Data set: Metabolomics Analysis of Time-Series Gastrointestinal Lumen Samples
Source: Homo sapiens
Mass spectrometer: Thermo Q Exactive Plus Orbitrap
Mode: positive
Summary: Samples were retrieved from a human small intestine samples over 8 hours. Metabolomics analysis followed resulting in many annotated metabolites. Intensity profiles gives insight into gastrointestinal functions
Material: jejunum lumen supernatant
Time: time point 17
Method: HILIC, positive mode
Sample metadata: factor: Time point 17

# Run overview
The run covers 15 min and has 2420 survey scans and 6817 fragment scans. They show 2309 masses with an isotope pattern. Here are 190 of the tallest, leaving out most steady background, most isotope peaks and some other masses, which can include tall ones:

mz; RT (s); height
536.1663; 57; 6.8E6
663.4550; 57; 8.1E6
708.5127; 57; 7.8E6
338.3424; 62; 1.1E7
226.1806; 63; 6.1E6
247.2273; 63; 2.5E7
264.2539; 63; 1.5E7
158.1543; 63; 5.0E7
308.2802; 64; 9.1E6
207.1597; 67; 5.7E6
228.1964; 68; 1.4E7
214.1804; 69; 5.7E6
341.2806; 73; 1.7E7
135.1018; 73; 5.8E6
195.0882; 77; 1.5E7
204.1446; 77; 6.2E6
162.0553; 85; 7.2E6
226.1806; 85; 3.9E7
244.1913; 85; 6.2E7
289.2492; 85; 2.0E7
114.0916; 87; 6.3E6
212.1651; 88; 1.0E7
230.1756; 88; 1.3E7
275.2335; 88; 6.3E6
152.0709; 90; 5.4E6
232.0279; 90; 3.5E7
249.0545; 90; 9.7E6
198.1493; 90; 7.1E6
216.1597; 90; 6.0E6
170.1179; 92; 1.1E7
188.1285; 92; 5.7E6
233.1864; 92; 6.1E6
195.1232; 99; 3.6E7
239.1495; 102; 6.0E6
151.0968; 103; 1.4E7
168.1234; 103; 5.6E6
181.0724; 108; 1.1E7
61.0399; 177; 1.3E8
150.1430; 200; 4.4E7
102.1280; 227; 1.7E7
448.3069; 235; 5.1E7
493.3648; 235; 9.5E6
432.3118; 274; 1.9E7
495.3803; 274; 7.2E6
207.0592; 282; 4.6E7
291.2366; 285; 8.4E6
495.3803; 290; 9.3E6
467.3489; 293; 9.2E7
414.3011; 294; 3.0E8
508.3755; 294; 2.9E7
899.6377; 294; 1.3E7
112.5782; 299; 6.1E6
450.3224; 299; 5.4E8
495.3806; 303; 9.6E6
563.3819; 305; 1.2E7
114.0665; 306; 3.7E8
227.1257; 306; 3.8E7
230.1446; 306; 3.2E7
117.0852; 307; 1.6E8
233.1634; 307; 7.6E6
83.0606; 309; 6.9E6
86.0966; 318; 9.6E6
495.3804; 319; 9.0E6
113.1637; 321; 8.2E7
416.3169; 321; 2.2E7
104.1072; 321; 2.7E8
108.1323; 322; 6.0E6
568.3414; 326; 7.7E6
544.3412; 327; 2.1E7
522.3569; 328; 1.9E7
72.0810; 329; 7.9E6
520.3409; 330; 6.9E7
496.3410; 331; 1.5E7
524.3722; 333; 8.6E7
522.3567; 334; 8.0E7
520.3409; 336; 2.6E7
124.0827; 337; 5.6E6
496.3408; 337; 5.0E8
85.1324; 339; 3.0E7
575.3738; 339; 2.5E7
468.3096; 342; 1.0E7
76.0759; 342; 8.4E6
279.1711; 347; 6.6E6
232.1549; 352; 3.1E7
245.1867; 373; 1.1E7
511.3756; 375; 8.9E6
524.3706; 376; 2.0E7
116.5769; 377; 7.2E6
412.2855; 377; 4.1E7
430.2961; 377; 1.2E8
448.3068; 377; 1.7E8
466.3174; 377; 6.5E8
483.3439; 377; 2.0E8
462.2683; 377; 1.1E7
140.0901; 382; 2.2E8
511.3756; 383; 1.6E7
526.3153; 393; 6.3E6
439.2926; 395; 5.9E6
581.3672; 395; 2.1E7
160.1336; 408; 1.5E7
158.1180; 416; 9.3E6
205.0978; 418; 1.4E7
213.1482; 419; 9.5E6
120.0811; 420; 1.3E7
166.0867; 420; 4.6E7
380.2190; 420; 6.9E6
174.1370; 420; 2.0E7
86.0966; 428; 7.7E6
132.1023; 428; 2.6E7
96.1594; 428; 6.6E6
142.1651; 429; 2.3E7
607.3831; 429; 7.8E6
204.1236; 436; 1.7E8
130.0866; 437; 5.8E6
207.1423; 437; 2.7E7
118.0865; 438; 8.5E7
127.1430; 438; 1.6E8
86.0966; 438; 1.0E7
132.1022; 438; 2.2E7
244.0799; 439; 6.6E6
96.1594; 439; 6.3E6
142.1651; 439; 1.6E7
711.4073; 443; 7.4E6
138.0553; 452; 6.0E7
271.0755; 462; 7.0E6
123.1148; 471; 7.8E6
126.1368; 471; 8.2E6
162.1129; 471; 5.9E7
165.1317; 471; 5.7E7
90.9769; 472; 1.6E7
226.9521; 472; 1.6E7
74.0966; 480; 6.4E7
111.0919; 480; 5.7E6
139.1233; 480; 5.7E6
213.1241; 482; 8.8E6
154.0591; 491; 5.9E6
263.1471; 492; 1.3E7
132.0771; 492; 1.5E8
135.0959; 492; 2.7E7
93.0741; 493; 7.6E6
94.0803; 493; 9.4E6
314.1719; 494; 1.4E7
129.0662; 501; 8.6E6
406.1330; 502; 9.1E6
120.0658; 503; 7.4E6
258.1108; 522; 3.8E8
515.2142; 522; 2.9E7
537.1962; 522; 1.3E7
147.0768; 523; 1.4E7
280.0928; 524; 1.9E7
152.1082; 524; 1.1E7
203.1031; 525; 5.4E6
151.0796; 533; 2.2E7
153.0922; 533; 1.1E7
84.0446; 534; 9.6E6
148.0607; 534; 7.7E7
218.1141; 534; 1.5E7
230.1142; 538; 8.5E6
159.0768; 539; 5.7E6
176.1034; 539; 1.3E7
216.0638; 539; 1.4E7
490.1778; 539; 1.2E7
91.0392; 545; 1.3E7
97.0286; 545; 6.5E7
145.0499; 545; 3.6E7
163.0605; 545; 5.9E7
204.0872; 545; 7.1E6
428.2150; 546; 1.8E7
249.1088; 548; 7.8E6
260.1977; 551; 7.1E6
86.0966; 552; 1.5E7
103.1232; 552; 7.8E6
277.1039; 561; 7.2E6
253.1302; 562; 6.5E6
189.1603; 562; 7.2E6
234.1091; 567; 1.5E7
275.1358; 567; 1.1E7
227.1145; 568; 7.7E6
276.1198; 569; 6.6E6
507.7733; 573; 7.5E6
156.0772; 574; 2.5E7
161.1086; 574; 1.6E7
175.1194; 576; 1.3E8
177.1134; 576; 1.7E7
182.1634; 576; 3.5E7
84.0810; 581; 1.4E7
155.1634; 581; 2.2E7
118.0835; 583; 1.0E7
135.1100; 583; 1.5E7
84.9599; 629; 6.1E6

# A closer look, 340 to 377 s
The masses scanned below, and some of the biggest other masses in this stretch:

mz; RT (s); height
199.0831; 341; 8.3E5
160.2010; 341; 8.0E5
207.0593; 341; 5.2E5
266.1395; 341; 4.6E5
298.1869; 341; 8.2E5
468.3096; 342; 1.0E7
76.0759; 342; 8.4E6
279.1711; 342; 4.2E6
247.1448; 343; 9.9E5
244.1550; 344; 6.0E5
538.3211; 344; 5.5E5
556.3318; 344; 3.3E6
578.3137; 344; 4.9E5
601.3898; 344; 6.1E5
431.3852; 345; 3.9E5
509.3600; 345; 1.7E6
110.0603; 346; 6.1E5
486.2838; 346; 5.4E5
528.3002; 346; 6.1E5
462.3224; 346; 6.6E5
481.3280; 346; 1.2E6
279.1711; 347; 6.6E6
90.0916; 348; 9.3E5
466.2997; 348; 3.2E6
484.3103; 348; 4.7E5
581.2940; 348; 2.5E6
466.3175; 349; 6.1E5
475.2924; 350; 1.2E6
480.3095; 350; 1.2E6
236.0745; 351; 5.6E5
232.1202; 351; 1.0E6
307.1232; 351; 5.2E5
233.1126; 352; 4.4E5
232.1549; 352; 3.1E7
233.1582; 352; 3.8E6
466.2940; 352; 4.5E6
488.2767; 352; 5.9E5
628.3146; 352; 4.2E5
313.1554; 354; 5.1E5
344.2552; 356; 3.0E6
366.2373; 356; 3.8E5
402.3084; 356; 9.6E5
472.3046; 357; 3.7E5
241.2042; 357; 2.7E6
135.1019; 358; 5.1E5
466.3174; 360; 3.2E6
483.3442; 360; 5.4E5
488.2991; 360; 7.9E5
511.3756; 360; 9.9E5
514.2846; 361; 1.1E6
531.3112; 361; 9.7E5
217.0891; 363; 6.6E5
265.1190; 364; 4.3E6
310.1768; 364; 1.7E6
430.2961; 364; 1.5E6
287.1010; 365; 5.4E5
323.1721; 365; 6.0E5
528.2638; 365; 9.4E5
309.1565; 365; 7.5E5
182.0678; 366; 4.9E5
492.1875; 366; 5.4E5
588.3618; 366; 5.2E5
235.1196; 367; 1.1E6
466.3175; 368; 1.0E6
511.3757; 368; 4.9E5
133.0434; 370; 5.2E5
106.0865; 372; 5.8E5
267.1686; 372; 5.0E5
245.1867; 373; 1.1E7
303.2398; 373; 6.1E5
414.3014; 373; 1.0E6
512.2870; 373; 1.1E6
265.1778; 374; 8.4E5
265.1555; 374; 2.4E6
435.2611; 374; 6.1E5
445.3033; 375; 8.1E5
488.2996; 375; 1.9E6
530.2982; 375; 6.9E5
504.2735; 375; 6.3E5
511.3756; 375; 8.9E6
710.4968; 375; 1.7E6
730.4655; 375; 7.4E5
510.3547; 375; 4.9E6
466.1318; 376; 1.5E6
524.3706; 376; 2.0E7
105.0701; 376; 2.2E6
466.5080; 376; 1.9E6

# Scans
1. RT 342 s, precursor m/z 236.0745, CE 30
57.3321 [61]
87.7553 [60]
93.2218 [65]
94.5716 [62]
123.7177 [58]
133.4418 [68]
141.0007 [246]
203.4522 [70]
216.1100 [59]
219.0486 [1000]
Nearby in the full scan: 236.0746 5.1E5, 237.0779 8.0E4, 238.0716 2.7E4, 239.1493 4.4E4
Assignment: Ion formula C12H14NO2S+; adduct and structure open.
Annotated peaks: 219.0486 = C12H11O2S+ (loss of NH3) | 141.0007 = C6H5O2S+ (loss of C6H9N)

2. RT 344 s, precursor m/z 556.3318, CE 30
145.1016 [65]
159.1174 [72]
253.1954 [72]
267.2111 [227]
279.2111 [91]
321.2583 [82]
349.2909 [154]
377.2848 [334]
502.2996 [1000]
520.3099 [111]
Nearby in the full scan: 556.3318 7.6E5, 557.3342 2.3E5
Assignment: Likely formula C29H49NO7S ([M+H]+, ion C29H50NO7S+). Class: Steroids and steroid derivatives.
Annotated peaks: 520.3099 = C29H46NO5S+ (loss of 2 H2O) | 502.2996 = C29H44NO4S+ (loss of 3 H2O) | 377.2848 = C27H37O+ | 279.2111 = C21H27+ | 267.2111 = C20H27+ | 253.1954 = C19H25+ | 159.1174 = C12H15+ | 145.1016 = C11H13+

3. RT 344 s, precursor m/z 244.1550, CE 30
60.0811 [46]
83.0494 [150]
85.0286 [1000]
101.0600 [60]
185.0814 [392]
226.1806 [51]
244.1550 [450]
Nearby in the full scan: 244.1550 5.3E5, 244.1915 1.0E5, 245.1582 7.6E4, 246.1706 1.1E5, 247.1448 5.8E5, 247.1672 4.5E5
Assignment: Lipid CAR 5:1 (C12H22NO4, [M]+), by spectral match. Compound class: acylcarnitine.
Annotated peaks: 244.1550 = C12H22NO4+ (precursor) | 185.0814 = C9H13O4+ (loss of C3H9N) | 101.0600 = C5H9O2+ (loss of C7H13NO2) | 85.0286 = C4H5O2+ (loss of C8H17NO2) | 83.0494 = C5H7O+ (loss of C7H15NO3) | 60.0811 = C3H10N+ (loss of C9H12O4)

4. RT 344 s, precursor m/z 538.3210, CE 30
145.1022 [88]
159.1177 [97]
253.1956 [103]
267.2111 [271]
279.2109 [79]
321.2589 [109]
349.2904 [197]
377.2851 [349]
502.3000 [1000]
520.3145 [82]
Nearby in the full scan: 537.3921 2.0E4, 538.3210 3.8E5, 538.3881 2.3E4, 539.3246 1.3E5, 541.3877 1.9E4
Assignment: Elutes with scan 2, and together they fit one molecule, C29H49NO7S, as [M+H]+ there and [M+H-H2O]+ here. So this ion is probably C29H48NO6S+.
Annotated peaks: 502.3000 = C29H44NO4S+ (loss of 2 H2O) | 377.2851 = C27H37O+ | 349.2904 = C26H37+ | 321.2589 = C24H33+ | 279.2109 = C21H27+ | 267.2111 = C20H27+ | 253.1956 = C19H25+ | 159.1177 = C12H15+ | 145.1022 = C11H13+

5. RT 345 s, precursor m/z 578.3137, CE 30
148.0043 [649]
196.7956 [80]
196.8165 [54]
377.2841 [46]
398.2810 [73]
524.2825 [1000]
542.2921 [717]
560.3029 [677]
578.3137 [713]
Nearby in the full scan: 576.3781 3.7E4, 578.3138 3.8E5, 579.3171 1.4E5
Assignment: Appears at about the same time as scan 2, and together they fit one molecule, C29H49NO7S, as [M+H]+ there and [M+Na]+ here. That would make the ion C29H49NNaO7S+.
Annotated peaks: 578.3137 = C29H49NNaO7S+ (precursor) | 560.3029 = C29H47NNaO6S+ (loss of H2O) | 377.2841 = C27H37O+ | 148.0043 = C2H7NNaO3S+

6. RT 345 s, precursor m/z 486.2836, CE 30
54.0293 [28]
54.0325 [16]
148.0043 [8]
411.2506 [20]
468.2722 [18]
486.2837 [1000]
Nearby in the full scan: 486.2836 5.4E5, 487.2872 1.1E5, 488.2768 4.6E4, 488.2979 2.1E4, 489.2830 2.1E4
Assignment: Likely formula C26H41NO6 ([M+Na]+, ion C26H41NNaO6+). Class: Steroids and steroid derivatives.
Candidates for C26H41NO6 [M+Na]+, with the chance of each: 9% CC(CCC(=O)NCC(=O)O)C1CCC2C3C(O)CC4CC(O)CCC4(C)C3CC(=O)C12C (in silico) | 3% CC(CCC(=O)NCC(=O)O)C1CCC2C3C(=O)C(O)C4CC(O)CCC4(C)C3CCC12C (in silico) | 88% not listed
Annotated peaks: 486.2837 = C26H41NNaO6+ (precursor) | 468.2722 = C26H39NNaO5+ (loss of H2O) | 411.2506 = C24H36NaO4+ (loss of C2H5NO2) | 54.0325 = CH5NNa+

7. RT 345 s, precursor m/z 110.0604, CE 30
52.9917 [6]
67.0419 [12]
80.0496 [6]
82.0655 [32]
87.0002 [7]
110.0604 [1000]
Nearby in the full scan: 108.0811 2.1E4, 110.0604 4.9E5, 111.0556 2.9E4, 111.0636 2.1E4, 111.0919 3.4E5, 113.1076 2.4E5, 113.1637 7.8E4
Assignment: Likely formula C6H7NO ([M+H]+, ion C6H8NO+).
Candidates for C6H7NO [M+H]+, with the chance of each: 25% Cn1cccc1C=O | 7% 3-Hydroxy-2-methylpyridine, Cc1ncccc1O | 68% not listed
Annotated peaks: 110.0604 = C6H8NO+ (precursor) | 82.0655 = C5H8N+ (loss of CO) | 80.0496 = C5H6N+ (loss of CH2O)

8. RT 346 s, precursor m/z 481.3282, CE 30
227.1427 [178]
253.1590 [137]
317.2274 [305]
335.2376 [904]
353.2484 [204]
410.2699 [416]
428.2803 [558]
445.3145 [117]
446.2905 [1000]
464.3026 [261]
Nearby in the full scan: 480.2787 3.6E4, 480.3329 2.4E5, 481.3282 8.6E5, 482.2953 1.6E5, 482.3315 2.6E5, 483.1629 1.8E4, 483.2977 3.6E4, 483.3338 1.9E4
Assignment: Elutes with scan 6, and the two masses fit one molecule, C26H41NO6, as [M+Na]+ there and [M+NH4]+ here. [M+NH4]+ of C26H41NO6; best candidate, uncertain: 7-oxo-glycodeoxycholate, CC(CCC(=O)NCC(=O)O)C1CCC2C3C(=O)CC4CC(O)CCC4(C)C3CC(O)C12C. Class: Steroids and steroid derivatives.
Candidates for C26H41NO6 [M+NH4]+, with the chance of each: 61% 7-oxo-glycodeoxycholate, CC(CCC(=O)NCC(=O)O)C1CCC2C3C(=O)CC4CC(O)CCC4(C)C3CC(O)C12C | 39% not listed
Annotated peaks: 464.3026 = C26H42NO6+ (loss of NH3) | 446.2905 = C26H40NO5+ (loss of H2O + NH3) | 428.2803 = C26H38NO4+ (loss of 2 H2O + NH3) | 410.2699 = C26H36NO3+ | 353.2484 = C24H33O2+ | 335.2376 = C24H31O+ | 317.2274 = C24H29+ | 253.1590 = C18H21O+ | 227.1427 = C16H19O+

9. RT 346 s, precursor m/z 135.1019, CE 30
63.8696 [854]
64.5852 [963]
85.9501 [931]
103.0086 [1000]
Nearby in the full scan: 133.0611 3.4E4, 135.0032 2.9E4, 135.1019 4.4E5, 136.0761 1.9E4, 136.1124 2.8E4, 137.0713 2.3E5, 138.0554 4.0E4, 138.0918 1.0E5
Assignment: Ion formula probably C6H15O3+. A better scan would help confirm this. Much of the strong signal is not assigned to this ion.

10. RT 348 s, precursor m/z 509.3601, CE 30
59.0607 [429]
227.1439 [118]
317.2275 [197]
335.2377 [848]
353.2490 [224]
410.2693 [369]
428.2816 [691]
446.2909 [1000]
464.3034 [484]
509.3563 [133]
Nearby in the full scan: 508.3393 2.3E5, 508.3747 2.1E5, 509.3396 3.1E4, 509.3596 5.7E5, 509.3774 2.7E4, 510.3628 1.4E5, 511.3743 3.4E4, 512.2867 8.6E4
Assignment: Likely formula C28H45NO6 ([M+NH4]+, ion C28H49N2O6+). A better scan would help confirm this.
Candidates for C28H45NO6 [M+NH4]+, with the chance of each: 16% CC(CCC(=O)NCCCC(=O)O)C1CCC2C3C(O)CC4CC(O)CCC4(C)C3CC(=O)C12C (in silico) | 84% not listed
Annotated peaks: 509.3563 = C28H49N2O6+ (precursor) | 446.2909 = C26H40NO5+ | 428.2816 = C26H38NO4+ | 410.2693 = C26H36NO3+ | 227.1439 = C16H19O+ | 59.0607 = C2H7N2+

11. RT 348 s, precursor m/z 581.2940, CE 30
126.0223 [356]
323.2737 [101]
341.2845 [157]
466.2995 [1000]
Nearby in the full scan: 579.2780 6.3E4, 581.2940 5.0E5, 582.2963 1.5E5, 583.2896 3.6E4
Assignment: Ion formula C26H49N2O8S2+; adduct and structure open.

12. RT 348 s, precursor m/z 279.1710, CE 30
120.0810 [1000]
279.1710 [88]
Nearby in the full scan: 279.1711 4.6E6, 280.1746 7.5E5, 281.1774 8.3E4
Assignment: [M+H]+ of C15H22N2O3; a weak lead is H-Phe-Leu-OH, CC(C)CC(NC(=O)C(N)Cc1ccccc1)C(=O)O or something close to it. Class: Carboxylic acids and derivatives.
Annotated peaks: 279.1710 = C15H23N2O3+ (precursor) | 120.0810 = C8H10N+ (loss of C7H13NO3)

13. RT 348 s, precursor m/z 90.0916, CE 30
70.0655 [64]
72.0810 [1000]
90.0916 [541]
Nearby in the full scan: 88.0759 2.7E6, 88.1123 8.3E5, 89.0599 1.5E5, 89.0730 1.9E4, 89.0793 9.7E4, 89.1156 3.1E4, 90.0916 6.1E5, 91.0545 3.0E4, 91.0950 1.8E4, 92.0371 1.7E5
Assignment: [M+H]+ of C4H11NO, probably Dimethylethanolamine, CN(C)CCO. Class: Organonitrogen compounds.
Candidates for C4H11NO [M+H]+, with the chance of each: 77% Dimethylethanolamine, CN(C)CCO | 23% not listed
Annotated peaks: 90.0916 = C4H12NO+ (precursor) | 72.0810 = C4H10N+ (loss of H2O)

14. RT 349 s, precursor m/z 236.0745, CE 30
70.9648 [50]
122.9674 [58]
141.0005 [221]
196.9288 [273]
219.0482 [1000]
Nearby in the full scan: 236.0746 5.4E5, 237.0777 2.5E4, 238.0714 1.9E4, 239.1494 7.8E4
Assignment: Ion formula probably C12H14NO2S+.
Annotated peaks: 219.0482 = C12H11O2S+ (loss of NH3) | 141.0005 = C6H5O2S+ (loss of C6H9N)

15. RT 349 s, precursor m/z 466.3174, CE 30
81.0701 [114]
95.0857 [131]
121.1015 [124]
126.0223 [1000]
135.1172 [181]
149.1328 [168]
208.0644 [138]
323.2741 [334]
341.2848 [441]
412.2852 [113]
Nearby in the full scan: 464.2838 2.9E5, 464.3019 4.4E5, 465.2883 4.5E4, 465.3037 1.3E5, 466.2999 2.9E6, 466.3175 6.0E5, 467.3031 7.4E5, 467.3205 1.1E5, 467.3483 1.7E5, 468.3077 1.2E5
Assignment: Ion formula probably C26H44NO6+. The spectrum may be mixed.
Annotated peaks: 412.2852 = C26H38NO3+ (loss of 3 H2O) | 341.2848 = C24H37O+ (loss of C2H7NO5) | 323.2741 = C24H35+ | 149.1328 = C11H17+ | 135.1172 = C10H15+ | 121.1015 = C9H13+ | 95.0857 = C7H11+ | 81.0701 = C6H9+

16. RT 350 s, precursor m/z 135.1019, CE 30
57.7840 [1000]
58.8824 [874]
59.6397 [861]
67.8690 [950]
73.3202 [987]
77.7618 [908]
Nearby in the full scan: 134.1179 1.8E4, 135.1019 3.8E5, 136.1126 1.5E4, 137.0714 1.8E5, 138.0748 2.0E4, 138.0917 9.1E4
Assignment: Ion formula C6H15O3+; adduct and structure open. A better scan would help confirm this. Much of the strong signal is not assigned to this ion.

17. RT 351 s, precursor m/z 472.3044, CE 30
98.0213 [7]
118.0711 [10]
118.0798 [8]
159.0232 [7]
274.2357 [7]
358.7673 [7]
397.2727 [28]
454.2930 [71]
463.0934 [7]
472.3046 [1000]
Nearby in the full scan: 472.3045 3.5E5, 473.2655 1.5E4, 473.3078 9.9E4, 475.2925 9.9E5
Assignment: [M+Na]+ of C26H43NO5; best candidate, uncertain: glycodeoxycholic acid, CC(CCC(=O)NCC(=O)O)C1CCC2C3CCC4CC(O)CCC4(C)C3CC(O)C12C. Class: Steroids and steroid derivatives.
Candidates for C26H43NO5 [M+Na]+, with the chance of each: 54% glycodeoxycholic acid, CC(CCC(=O)NCC(=O)O)C1CCC2C3CCC4CC(O)CCC4(C)C3CC(O)C12C | 7% Glycoursodeoxycholic acid, CC(CCC(=O)NCC(=O)O)C1CCC2C3C(O)CC4CC(O)CCC4(C)C3CCC12C | 4% Glycohyodeoxycholic acid, CC(CCC(=O)NCC(=O)O)C1CCC2C3CC(O)C4CC(O)CCC4(C)C3CCC12C | 35% not listed
Annotated peaks: 472.3046 = C26H43NNaO5+ (precursor) | 454.2930 = C26H41NNaO4+ (loss of H2O) | 397.2727 = C24H38NaO3+ (loss of C2H5NO2) | 98.0213 = C2H5NNaO2+

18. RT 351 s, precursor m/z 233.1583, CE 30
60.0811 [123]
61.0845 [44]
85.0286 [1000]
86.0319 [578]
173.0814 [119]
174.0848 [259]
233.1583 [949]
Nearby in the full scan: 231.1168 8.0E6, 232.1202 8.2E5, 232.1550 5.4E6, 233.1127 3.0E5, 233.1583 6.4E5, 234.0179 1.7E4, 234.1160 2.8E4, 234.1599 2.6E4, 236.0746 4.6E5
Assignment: Ion formula C11H22NO4+; adduct and structure open. Class: Fatty Acyls. What was isolated is the M+1 isotope of that ion.

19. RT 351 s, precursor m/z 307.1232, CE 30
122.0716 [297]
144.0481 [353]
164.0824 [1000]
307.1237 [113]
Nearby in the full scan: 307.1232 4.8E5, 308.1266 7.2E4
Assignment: Likely formula C14H19N4O2S ([M]+, ion C14H19N4O2S+). Class: Diazines.
Candidates for C14H19N4O2S [M]+, with the chance of each: 20% CC(=O)Nc1nc(C)ncc1C[n+]1csc(CCO)c1C (in silico) | 9% CC(=O)OCCc1sc[n+](Cc2cnc(C)nc2N)c1C | 3% CC(=O)Nc1ccc(C[n+]2csc(CCO)c2C)c(N)n1 | 68% not listed
Annotated peaks: 307.1237 = C14H19N4O2S+ (precursor) | 164.0824 = C8H10N3O+ (loss of C6H9NOS) | 144.0481 = C6H10NOS+ (loss of C8H9N3O) | 122.0716 = C6H8N3+ (loss of C8H11NO2S)

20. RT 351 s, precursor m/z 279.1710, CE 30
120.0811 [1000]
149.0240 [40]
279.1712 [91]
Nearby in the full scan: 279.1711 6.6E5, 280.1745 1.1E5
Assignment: [M+H]+ of C15H22N2O3; a weak lead is H-Phe-Leu-OH, CC(C)CC(NC(=O)C(N)Cc1ccccc1)C(=O)O or something close to it. Class: Carboxylic acids and derivatives.
Annotated peaks: 279.1712 = C15H23N2O3+ (precursor) | 149.0240 = C8H5O3+ (loss of C7H18N2) | 120.0811 = C8H10N+ (loss of C7H13NO3)

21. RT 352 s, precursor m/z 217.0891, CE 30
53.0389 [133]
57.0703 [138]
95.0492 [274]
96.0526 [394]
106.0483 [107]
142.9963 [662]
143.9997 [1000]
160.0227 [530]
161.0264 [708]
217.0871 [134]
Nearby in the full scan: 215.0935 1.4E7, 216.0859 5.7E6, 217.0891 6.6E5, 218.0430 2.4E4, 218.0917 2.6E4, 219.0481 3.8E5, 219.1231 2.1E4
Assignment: Probably not a sample metabolite as such: magnesium adduct ion, MgC4H16N3O4Na+.

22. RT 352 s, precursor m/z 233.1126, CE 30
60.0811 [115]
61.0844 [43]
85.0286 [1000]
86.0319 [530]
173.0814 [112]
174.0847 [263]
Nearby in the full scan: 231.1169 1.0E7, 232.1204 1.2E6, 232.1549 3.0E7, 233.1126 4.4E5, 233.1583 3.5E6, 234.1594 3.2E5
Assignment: Low-mass fragments fit 173.0814 C8H13O4+, 85.0286 C4H5O2+, 60.0811 C3H10N+. Commonly read as 85.0286 (the acylcarnitine marker), though other structures fit. No confident formula. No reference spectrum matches. The spectrum may be mixed.

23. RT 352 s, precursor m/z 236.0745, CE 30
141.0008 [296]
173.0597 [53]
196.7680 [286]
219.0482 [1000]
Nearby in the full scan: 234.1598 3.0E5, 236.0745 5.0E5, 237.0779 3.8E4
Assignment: Ion formula probably C12H14NO2S+.
Annotated peaks: 219.0482 = C12H11O2S+ (loss of NH3) | 173.0597 = C11H9O2+ (loss of CH5NS) | 141.0008 = C6H5O2S+ (loss of C6H9N)

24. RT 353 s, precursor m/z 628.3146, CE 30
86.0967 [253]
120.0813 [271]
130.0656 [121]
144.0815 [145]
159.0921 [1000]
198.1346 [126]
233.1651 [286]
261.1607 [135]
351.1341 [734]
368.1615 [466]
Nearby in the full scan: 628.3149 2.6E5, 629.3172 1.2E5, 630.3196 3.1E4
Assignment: Likely formula C35H41N5O6 ([M+H]+, ion C35H42N5O6+). Class: Polypeptides.
Candidates for C35H41N5O6 [M+H]+, with the chance of each: 9% CCC(C)C(NC(=O)C(N)Cc1ccccc1)C(=O)NC(Cc1c[nH]c2ccccc12)C(=O)NC(Cc1ccc(O)cc1)C(=O)O (in silico) | 4% CC(C)CC(NC(=O)C(N)Cc1ccccc1)C(=O)NC(Cc1c[nH]c2ccccc12)C(=O)NC(Cc1ccc(O)cc1)C(=O)O (in silico) | 87% not listed
Annotated peaks: 368.1615 = C20H22N3O4+ | 351.1341 = C20H19N2O4+ | 261.1607 = C15H21N2O2+ | 233.1651 = C14H21N2O+ | 198.1346 = C8H16N5O+ | 159.0921 = C10H11N2+ | 144.0815 = C10H10N+ | 130.0656 = C9H8N+ | 120.0813 = C8H10N+ | 86.0967 = C5H12N+

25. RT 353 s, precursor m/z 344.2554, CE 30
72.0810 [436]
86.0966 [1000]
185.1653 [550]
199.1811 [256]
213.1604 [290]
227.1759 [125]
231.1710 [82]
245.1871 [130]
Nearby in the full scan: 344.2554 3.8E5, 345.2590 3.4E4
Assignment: [M+H]+ of C17H33N3O4; a weak lead is Val-Leu-Ile, CCC(C)C(NC(=O)C(CC(C)C)NC(=O)C(N)C(C)C)C(=O)O or something close to it. Class: Polypeptides.
Annotated peaks: 245.1871 = C12H25N2O3+ (loss of C5H9NO) | 231.1710 = C11H23N2O3+ (loss of C6H11NO) | 227.1759 = C12H23N2O2+ (loss of C5H11NO2) | 213.1604 = C11H21N2O2+ (loss of C6H13NO2) | 199.1811 = C11H23N2O+ (loss of C6H11NO3) | 185.1653 = C10H21N2O+ (loss of C7H13NO3) | 86.0966 = C5H12N+ | 72.0810 = C4H10N+

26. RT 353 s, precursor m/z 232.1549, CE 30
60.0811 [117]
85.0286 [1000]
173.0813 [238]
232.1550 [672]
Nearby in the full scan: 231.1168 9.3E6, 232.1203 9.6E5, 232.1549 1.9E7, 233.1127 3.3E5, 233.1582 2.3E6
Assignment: [M]+ of CAR 4:0, C11H22NO4; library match, given at the level the spectrum supports. Class: acylcarnitine.
Annotated peaks: 232.1550 = C11H22NO4+ (precursor) | 173.0813 = C8H13O4+ (loss of C3H9N) | 85.0286 = C4H5O2+ (loss of C7H17NO2) | 60.0811 = C3H10N+ (loss of C8H12O4)

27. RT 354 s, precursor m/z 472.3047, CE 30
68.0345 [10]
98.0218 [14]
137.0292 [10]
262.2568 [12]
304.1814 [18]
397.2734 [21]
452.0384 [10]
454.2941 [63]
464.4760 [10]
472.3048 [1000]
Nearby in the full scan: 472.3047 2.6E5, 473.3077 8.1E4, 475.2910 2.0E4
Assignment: [M+Na]+ of C26H43NO5; a weak lead is glycodeoxycholic acid, CC(CCC(=O)NCC(=O)O)C1CCC2C3CCC4CC(O)CCC4(C)C3CC(O)C12C or something close to it. Class: Steroids and steroid derivatives.
Candidates for C26H43NO5 [M+Na]+, with the chance of each: 46% glycodeoxycholic acid, CC(CCC(=O)NCC(=O)O)C1CCC2C3CCC4CC(O)CCC4(C)C3CC(O)C12C | 7% Glycohyodeoxycholic acid, CC(CCC(=O)NCC(=O)O)C1CCC2C3CC(O)C4CC(O)CCC4(C)C3CCC12C | 3% Glycoursodeoxycholic acid, CC(CCC(=O)NCC(=O)O)C1CCC2C3C(O)CC4CC(O)CCC4(C)C3CCC12C | 44% not listed
Annotated peaks: 472.3048 = C26H43NNaO5+ (precursor) | 454.2941 = C26H41NNaO4+ (loss of H2O) | 397.2734 = C24H38NaO3+ (loss of C2H5NO2) | 98.0218 = C2H5NNaO2+

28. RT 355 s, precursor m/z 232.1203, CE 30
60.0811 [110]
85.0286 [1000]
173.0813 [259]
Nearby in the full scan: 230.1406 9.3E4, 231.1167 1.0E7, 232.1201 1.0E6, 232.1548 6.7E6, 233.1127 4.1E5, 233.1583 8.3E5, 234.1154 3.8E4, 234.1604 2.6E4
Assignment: Likely formula C10H17NO5 ([M+H]+, ion C10H18NO5+). The spectrum may be mixed.
Annotated peaks: 173.0813 = C8H13O4+ (loss of C2H5NO) | 85.0286 = C4H5O2+ (loss of C6H13NO3) | 60.0811 = C3H10N+ (loss of C7H8O5)

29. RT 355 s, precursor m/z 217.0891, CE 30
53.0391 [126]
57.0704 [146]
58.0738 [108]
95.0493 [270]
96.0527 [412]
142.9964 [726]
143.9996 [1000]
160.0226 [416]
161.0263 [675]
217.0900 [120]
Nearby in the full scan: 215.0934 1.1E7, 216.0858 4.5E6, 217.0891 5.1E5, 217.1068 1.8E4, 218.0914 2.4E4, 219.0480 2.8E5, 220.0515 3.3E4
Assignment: Probably not a sample metabolite as such: magnesium adduct ion, MgC4H16N3O4Na+.

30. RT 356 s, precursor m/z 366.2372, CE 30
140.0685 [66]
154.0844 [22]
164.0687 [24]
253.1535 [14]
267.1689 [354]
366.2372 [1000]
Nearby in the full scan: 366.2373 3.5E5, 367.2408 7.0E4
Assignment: Elutes with scan 25, and together they fit one molecule, C17H33N3O4, as [M+H]+ there and [M+Na]+ here. So this ion is probably C17H33N3NaO4+.
Annotated peaks: 366.2372 = C17H33N3NaO4+ (precursor) | 267.1689 = C12H24N2NaO3+ (loss of C5H9NO) | 253.1535 = C11H22N2NaO3+ (loss of C6H11NO) | 164.0687 = C7H11NNaO2+ | 154.0844 = C6H13NNaO2+ | 140.0685 = C5H11NNaO2+

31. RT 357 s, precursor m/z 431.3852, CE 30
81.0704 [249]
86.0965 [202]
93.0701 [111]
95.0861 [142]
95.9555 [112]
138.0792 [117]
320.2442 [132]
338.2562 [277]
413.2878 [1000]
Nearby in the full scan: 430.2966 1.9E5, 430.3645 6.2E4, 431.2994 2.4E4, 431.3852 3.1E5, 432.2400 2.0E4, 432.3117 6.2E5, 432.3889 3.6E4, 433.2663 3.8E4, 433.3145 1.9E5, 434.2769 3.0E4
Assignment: Low-mass fragments fit 95.0861 C7H11+, 93.0701 C7H9+, 86.0965 C5H12N+, 81.0704 C6H9+. Commonly read as 86.0965 (leucine or isoleucine immonium), though other structures fit. No confident formula. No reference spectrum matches.

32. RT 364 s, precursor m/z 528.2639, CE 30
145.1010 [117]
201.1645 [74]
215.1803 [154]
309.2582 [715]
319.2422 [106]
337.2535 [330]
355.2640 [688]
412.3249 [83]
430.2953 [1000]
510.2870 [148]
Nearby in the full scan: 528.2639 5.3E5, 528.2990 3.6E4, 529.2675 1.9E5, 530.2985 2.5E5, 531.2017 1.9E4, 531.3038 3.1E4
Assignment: Likely formula C26H41NO8S ([M+H]+, ion C26H42NO8S+). Class: Steroids and steroid derivatives.
Candidates for C26H41NO8S [M+H]+, with the chance of each: 22% CC(CCC(=O)NCC(=O)O)C1CCC2C3CCC4CC(OS(=O)(=O)O)CCC4(C)C3CC(=O)C12C (in silico) | 78% not listed
Annotated peaks: 430.2953 = C26H40NO4+ (loss of H2O4S) | 355.2640 = C24H35O2+ (loss of C2H7NO6S) | 337.2535 = C24H33O+ | 319.2422 = C24H31+ | 309.2582 = C23H33+ | 215.1803 = C16H23+ | 201.1645 = C15H21+ | 145.1010 = C11H13+

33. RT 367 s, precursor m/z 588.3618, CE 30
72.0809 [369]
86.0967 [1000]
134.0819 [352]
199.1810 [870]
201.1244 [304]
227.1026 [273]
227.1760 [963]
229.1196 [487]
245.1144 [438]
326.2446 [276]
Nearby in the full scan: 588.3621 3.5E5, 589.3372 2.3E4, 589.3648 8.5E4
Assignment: Likely formula C27H49N5O9 ([M+H]+, ion C27H50N5O9+). Class: Polypeptides.
Annotated peaks: 326.2446 = C17H32N3O3+ | 245.1144 = C10H17N2O5+ | 229.1196 = C10H17N2O4+ | 227.1760 = C12H23N2O2+ | 227.1026 = C10H15N2O4+ | 201.1244 = C9H17N2O3+ | 199.1810 = C11H23N2O+ | 134.0819 = C5H12NO3+ | 86.0967 = C5H12N+ | 72.0809 = C4H10N+

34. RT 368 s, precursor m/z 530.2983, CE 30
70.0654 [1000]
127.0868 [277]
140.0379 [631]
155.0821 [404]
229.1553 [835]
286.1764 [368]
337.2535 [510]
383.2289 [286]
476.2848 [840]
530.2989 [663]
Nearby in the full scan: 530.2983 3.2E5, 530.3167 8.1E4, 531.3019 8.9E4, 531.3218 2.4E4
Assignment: [M+H]+ of C27H39N5O6; a weak lead is CCC(C)C(NC(=O)C1CCCN1C(=O)CNC(=O)C1CCCN1C(=O)C(N)Cc1ccccc1)C(=O)O or something close to it. Class: Polypeptides. A better scan would help confirm this.
Candidates for C27H39N5O6 [M+H]+, with the chance of each: 36% CCC(C)C(NC(=O)C1CCCN1C(=O)CNC(=O)C1CCCN1C(=O)C(N)Cc1ccccc1)C(=O)O | 4% CC(C)CC(NC(=O)C1CCCN1C(=O)CNC(=O)C1CCCN1C(=O)C(N)Cc1ccccc1)C(=O)O (in silico) | 60% not listed
Annotated peaks: 530.2989 = C27H40N5O6+ (precursor) | 383.2289 = C18H31N4O5+ (loss of C9H9NO) | 337.2535 = C24H33O+ (loss of C3H7N5O5) | 286.1764 = C13H24N3O4+ | 229.1553 = C11H21N2O3+ | 155.0821 = C7H11N2O2+ | 127.0868 = C6H11N2O+ | 70.0654 = C4H8N+

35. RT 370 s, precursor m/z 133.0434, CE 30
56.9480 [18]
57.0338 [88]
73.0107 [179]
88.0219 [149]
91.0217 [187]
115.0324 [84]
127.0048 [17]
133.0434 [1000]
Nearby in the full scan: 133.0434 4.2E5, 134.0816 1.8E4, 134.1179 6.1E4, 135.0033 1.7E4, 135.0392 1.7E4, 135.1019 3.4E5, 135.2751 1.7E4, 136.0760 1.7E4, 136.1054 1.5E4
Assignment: Likely formula C4H8N2OS ([M+H]+, ion C4H9N2OS+).
Candidates for C4H8N2OS [M+H]+, with the chance of each: 12% 2-oxopropyl carbamimidothioate, CC(=O)CSC(=N)N | 4% (2-amino-4,5-dihydro-1,3-thiazol-4-yl)methanol, NC1=NC(CO)CS1 | 3% CC1SC(N)=NC1O (in silico) | 81% not listed
Annotated peaks: 133.0434 = C4H9N2OS+ (precursor) | 115.0324 = C4H7N2S+ (loss of H2O) | 91.0217 = C3H7OS+ (loss of CH2N2) | 88.0219 = C3H6NS+ (loss of CH3NO) | 73.0107 = C3H5S+ (loss of CH4N2O) | 57.0338 = C3H5O+ (loss of CH4N2S)

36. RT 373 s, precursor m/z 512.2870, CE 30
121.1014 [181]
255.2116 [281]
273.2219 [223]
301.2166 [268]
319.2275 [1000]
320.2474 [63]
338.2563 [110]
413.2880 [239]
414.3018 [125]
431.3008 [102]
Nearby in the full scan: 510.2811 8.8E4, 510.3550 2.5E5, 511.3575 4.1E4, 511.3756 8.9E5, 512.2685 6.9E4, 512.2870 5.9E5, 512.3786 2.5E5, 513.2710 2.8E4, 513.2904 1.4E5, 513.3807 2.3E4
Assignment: Likely formula C26H38O9 ([M+NH4]+, ion C26H42NO9+).
Annotated peaks: 319.2275 = C20H31O3+ (loss of C6H11NO6) | 301.2166 = C20H29O2+ | 273.2219 = C19H29O+ | 255.2116 = C19H27+ | 121.1014 = C9H13+

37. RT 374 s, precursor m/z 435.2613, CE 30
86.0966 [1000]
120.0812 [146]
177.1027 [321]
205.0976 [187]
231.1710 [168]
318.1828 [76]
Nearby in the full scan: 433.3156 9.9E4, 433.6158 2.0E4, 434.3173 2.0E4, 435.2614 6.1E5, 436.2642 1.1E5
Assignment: Likely formula C22H34N4O5 ([M+H]+, ion C22H35N4O5+). Class: Polypeptides.
Annotated peaks: 318.1828 = C17H24N3O3+ (loss of C5H11NO2) | 231.1710 = C11H23N2O3+ | 205.0976 = C11H13N2O2+ | 177.1027 = C10H13N2O+ | 120.0812 = C8H10N+ | 86.0966 = C5H12N+

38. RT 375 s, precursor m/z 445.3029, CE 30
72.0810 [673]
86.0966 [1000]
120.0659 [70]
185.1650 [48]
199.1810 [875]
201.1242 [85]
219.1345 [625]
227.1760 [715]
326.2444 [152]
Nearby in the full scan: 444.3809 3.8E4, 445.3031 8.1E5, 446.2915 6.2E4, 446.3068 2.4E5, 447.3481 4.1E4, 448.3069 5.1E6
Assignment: Likely formula C21H40N4O6 ([M+H]+, ion C21H41N4O6+). Class: Polypeptides.
Annotated peaks: 326.2444 = C17H32N3O3+ (loss of C4H9NO3) | 227.1760 = C12H23N2O2+ | 219.1345 = C9H19N2O4+ | 201.1242 = C9H17N2O3+ | 199.1810 = C11H23N2O+ | 185.1650 = C10H21N2O+ | 120.0659 = C4H10NO3+ | 86.0966 = C5H12N+ | 72.0810 = C4H10N+

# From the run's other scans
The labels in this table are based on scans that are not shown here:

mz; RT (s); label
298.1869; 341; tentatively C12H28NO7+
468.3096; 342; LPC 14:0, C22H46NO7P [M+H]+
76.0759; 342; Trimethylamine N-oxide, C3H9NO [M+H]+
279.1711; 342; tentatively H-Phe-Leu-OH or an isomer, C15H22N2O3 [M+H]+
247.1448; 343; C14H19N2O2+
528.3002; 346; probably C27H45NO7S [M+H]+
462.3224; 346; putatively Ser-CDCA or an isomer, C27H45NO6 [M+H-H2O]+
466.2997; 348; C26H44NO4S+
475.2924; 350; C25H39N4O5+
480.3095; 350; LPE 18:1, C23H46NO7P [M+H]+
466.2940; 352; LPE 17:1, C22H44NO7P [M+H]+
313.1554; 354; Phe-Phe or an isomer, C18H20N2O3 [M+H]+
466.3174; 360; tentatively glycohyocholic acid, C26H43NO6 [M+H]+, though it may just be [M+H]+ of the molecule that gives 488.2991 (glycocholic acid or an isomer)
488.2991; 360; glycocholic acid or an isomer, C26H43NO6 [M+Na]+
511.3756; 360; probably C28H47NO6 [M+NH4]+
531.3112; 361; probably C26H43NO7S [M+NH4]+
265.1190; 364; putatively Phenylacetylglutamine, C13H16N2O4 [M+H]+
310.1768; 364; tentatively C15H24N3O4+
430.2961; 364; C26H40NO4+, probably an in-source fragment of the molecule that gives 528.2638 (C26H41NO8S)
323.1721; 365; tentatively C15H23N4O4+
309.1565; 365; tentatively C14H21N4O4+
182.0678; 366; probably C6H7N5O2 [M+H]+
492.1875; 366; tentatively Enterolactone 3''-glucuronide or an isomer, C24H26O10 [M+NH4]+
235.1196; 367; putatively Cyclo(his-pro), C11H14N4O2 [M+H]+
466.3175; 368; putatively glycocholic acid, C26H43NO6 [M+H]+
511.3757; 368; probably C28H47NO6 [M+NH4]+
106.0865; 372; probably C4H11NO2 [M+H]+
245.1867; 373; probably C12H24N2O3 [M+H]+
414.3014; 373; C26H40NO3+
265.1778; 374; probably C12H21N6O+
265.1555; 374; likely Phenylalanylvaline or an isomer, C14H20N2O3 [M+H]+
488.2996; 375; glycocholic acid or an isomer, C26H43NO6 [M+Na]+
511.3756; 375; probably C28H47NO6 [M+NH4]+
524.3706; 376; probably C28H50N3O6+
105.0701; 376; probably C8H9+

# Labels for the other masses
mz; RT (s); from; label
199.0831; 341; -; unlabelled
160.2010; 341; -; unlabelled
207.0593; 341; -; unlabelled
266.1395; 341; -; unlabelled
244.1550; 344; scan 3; putatively CAR 5:1, C12H22NO4 [M]+
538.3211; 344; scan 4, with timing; probably [M+H-H2O]+ of the molecule that gives 556.3318 (C29H49NO7S)
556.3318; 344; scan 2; probably C29H49NO7S [M+H]+
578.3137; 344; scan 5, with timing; probably [M+Na]+ of the molecule that gives 556.3318 (C29H49NO7S)
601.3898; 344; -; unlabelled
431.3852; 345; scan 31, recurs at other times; unlabelled (perhaps background, or a peak's tail)
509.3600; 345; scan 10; probably C28H45NO6 [M+NH4]+
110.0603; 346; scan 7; probably C6H7NO [M+H]+
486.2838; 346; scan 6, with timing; probably [M+Na]+ of the molecule that gives 481.3280 (tentatively 7-oxo-glycodeoxycholate)
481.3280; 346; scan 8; tentatively 7-oxo-glycodeoxycholate, C26H41NO6 [M+NH4]+
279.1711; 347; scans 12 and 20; tentatively H-Phe-Leu-OH or an isomer, C15H22N2O3 [M+H]+
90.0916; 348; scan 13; likely Dimethylethanolamine, C4H11NO [M+H]+
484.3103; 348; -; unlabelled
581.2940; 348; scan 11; probably C26H49N2O8S2+
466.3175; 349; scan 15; tentatively C26H44NO6+ (the spectrum may be mixed)
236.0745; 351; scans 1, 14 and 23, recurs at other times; C12H14NO2S+ (perhaps background, or a peak's tail)
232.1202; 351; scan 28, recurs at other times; probably C10H17NO5 [M+H]+ (the spectrum may be mixed) (perhaps background, or a peak's tail)
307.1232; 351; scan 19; probably C14H19N4O2S [M]+
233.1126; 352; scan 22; unlabelled
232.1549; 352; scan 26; putatively CAR 4:0, C11H22NO4 [M]+
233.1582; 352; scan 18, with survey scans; probably an isotope peak of 232.1549
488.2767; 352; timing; probably [M+Na]+ of the molecule that gives 466.2940 (LPE 17:1)
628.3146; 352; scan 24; probably C35H41N5O6 [M+H]+
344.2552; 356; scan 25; tentatively Val-Leu-Ile or an isomer, C17H33N3O4 [M+H]+
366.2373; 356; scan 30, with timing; probably [M+Na]+ of the molecule that gives 344.2552 (tentatively Val-Leu-Ile or an isomer)
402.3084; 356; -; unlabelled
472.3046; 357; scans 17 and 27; tentatively glycodeoxycholic acid, C26H43NO5 [M+Na]+
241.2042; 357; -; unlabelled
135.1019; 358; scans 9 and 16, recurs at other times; tentatively C6H15O3+ (the spectrum may be mixed) (perhaps background, or a peak's tail)
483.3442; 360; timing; probably [M+NH4]+ of the molecule that gives 488.2991 (glycocholic acid or an isomer)
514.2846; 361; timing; probably [M+H]+ of the molecule that gives 531.3112 (C26H43NO7S)
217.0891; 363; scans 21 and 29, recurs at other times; probably a magnesium adduct ion (perhaps background, or a peak's tail)
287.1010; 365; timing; probably [M+Na]+ of the molecule that gives 265.1190 (putatively Phenylacetylglutamine)
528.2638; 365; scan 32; probably C26H41NO8S [M+H]+
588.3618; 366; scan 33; probably C27H49N5O9 [M+H]+
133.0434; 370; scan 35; probably C4H8N2OS [M+H]+
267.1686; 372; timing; probably [M+Na]+ of the molecule that gives 245.1867 (C12H24N2O3)
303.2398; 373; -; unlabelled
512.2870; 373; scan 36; probably C26H38O9 [M+NH4]+
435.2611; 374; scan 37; probably C22H34N4O5 [M+H]+
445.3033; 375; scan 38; probably C21H40N4O6 [M+H]+
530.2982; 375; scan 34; tentatively CCC(C)C(NC(=O)C1CCCN1C(=O)CNC(=O)C1CCCN1C(=O)C(N)Cc1ccccc1)C(=O)O or an isomer, C27H39N5O6 [M+H]+
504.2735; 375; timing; probably [M+K]+ of the molecule that gives 488.2996 (glycocholic acid or an isomer)
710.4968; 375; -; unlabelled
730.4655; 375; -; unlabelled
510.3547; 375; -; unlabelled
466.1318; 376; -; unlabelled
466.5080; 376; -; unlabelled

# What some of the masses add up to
- At 344 s, 3 masses probably come from one molecule, C29H49NO7S: 556.3318 [M+H]+, 578.3137 [M+Na]+ and 538.3211 [M+H-H2O]+.
- At 346 s, 2 masses probably come from one molecule, tentatively 7-oxo-glycodeoxycholate (C26H41NO6): 481.3280 [M+NH4]+ and 486.2838 [M+Na]+.
- At 352 s, 2 masses probably come from one molecule, LPE 17:1 (C22H44NO7P): 466.2940 [M+H]+ and 488.2767 [M+Na]+.
- At 356 s, 2 masses probably come from one molecule, tentatively Val-Leu-Ile or an isomer (C17H33N3O4): 344.2552 [M+H]+ and 366.2373 [M+Na]+.
- At 360 s, 2 masses probably come from one molecule, glycocholic acid or an isomer (C26H43NO6): 488.2991 [M+Na]+ and 483.3442 [M+NH4]+.
- At 361 s, 2 masses probably come from one molecule, C26H43NO7S: 531.3112 [M+NH4]+ and 514.2846 [M+H]+.
- At 364 s, 2 masses probably come from one molecule, putatively Phenylacetylglutamine (C13H16N2O4): 265.1190 [M+H]+ and 287.1010 [M+Na]+.
- At 365 s, 2 masses probably come from one molecule, C26H41NO8S: 528.2638 [M+H]+ and 430.2961 fragment.
- At 373 s, 2 masses probably come from one molecule, C12H24N2O3: 245.1867 [M+H]+ and 267.1686 [M+Na]+.
- At 375 s, 2 masses probably come from one molecule, glycocholic acid or an isomer (C26H43NO6): 488.2996 [M+Na]+ and 504.2735 [M+K]+.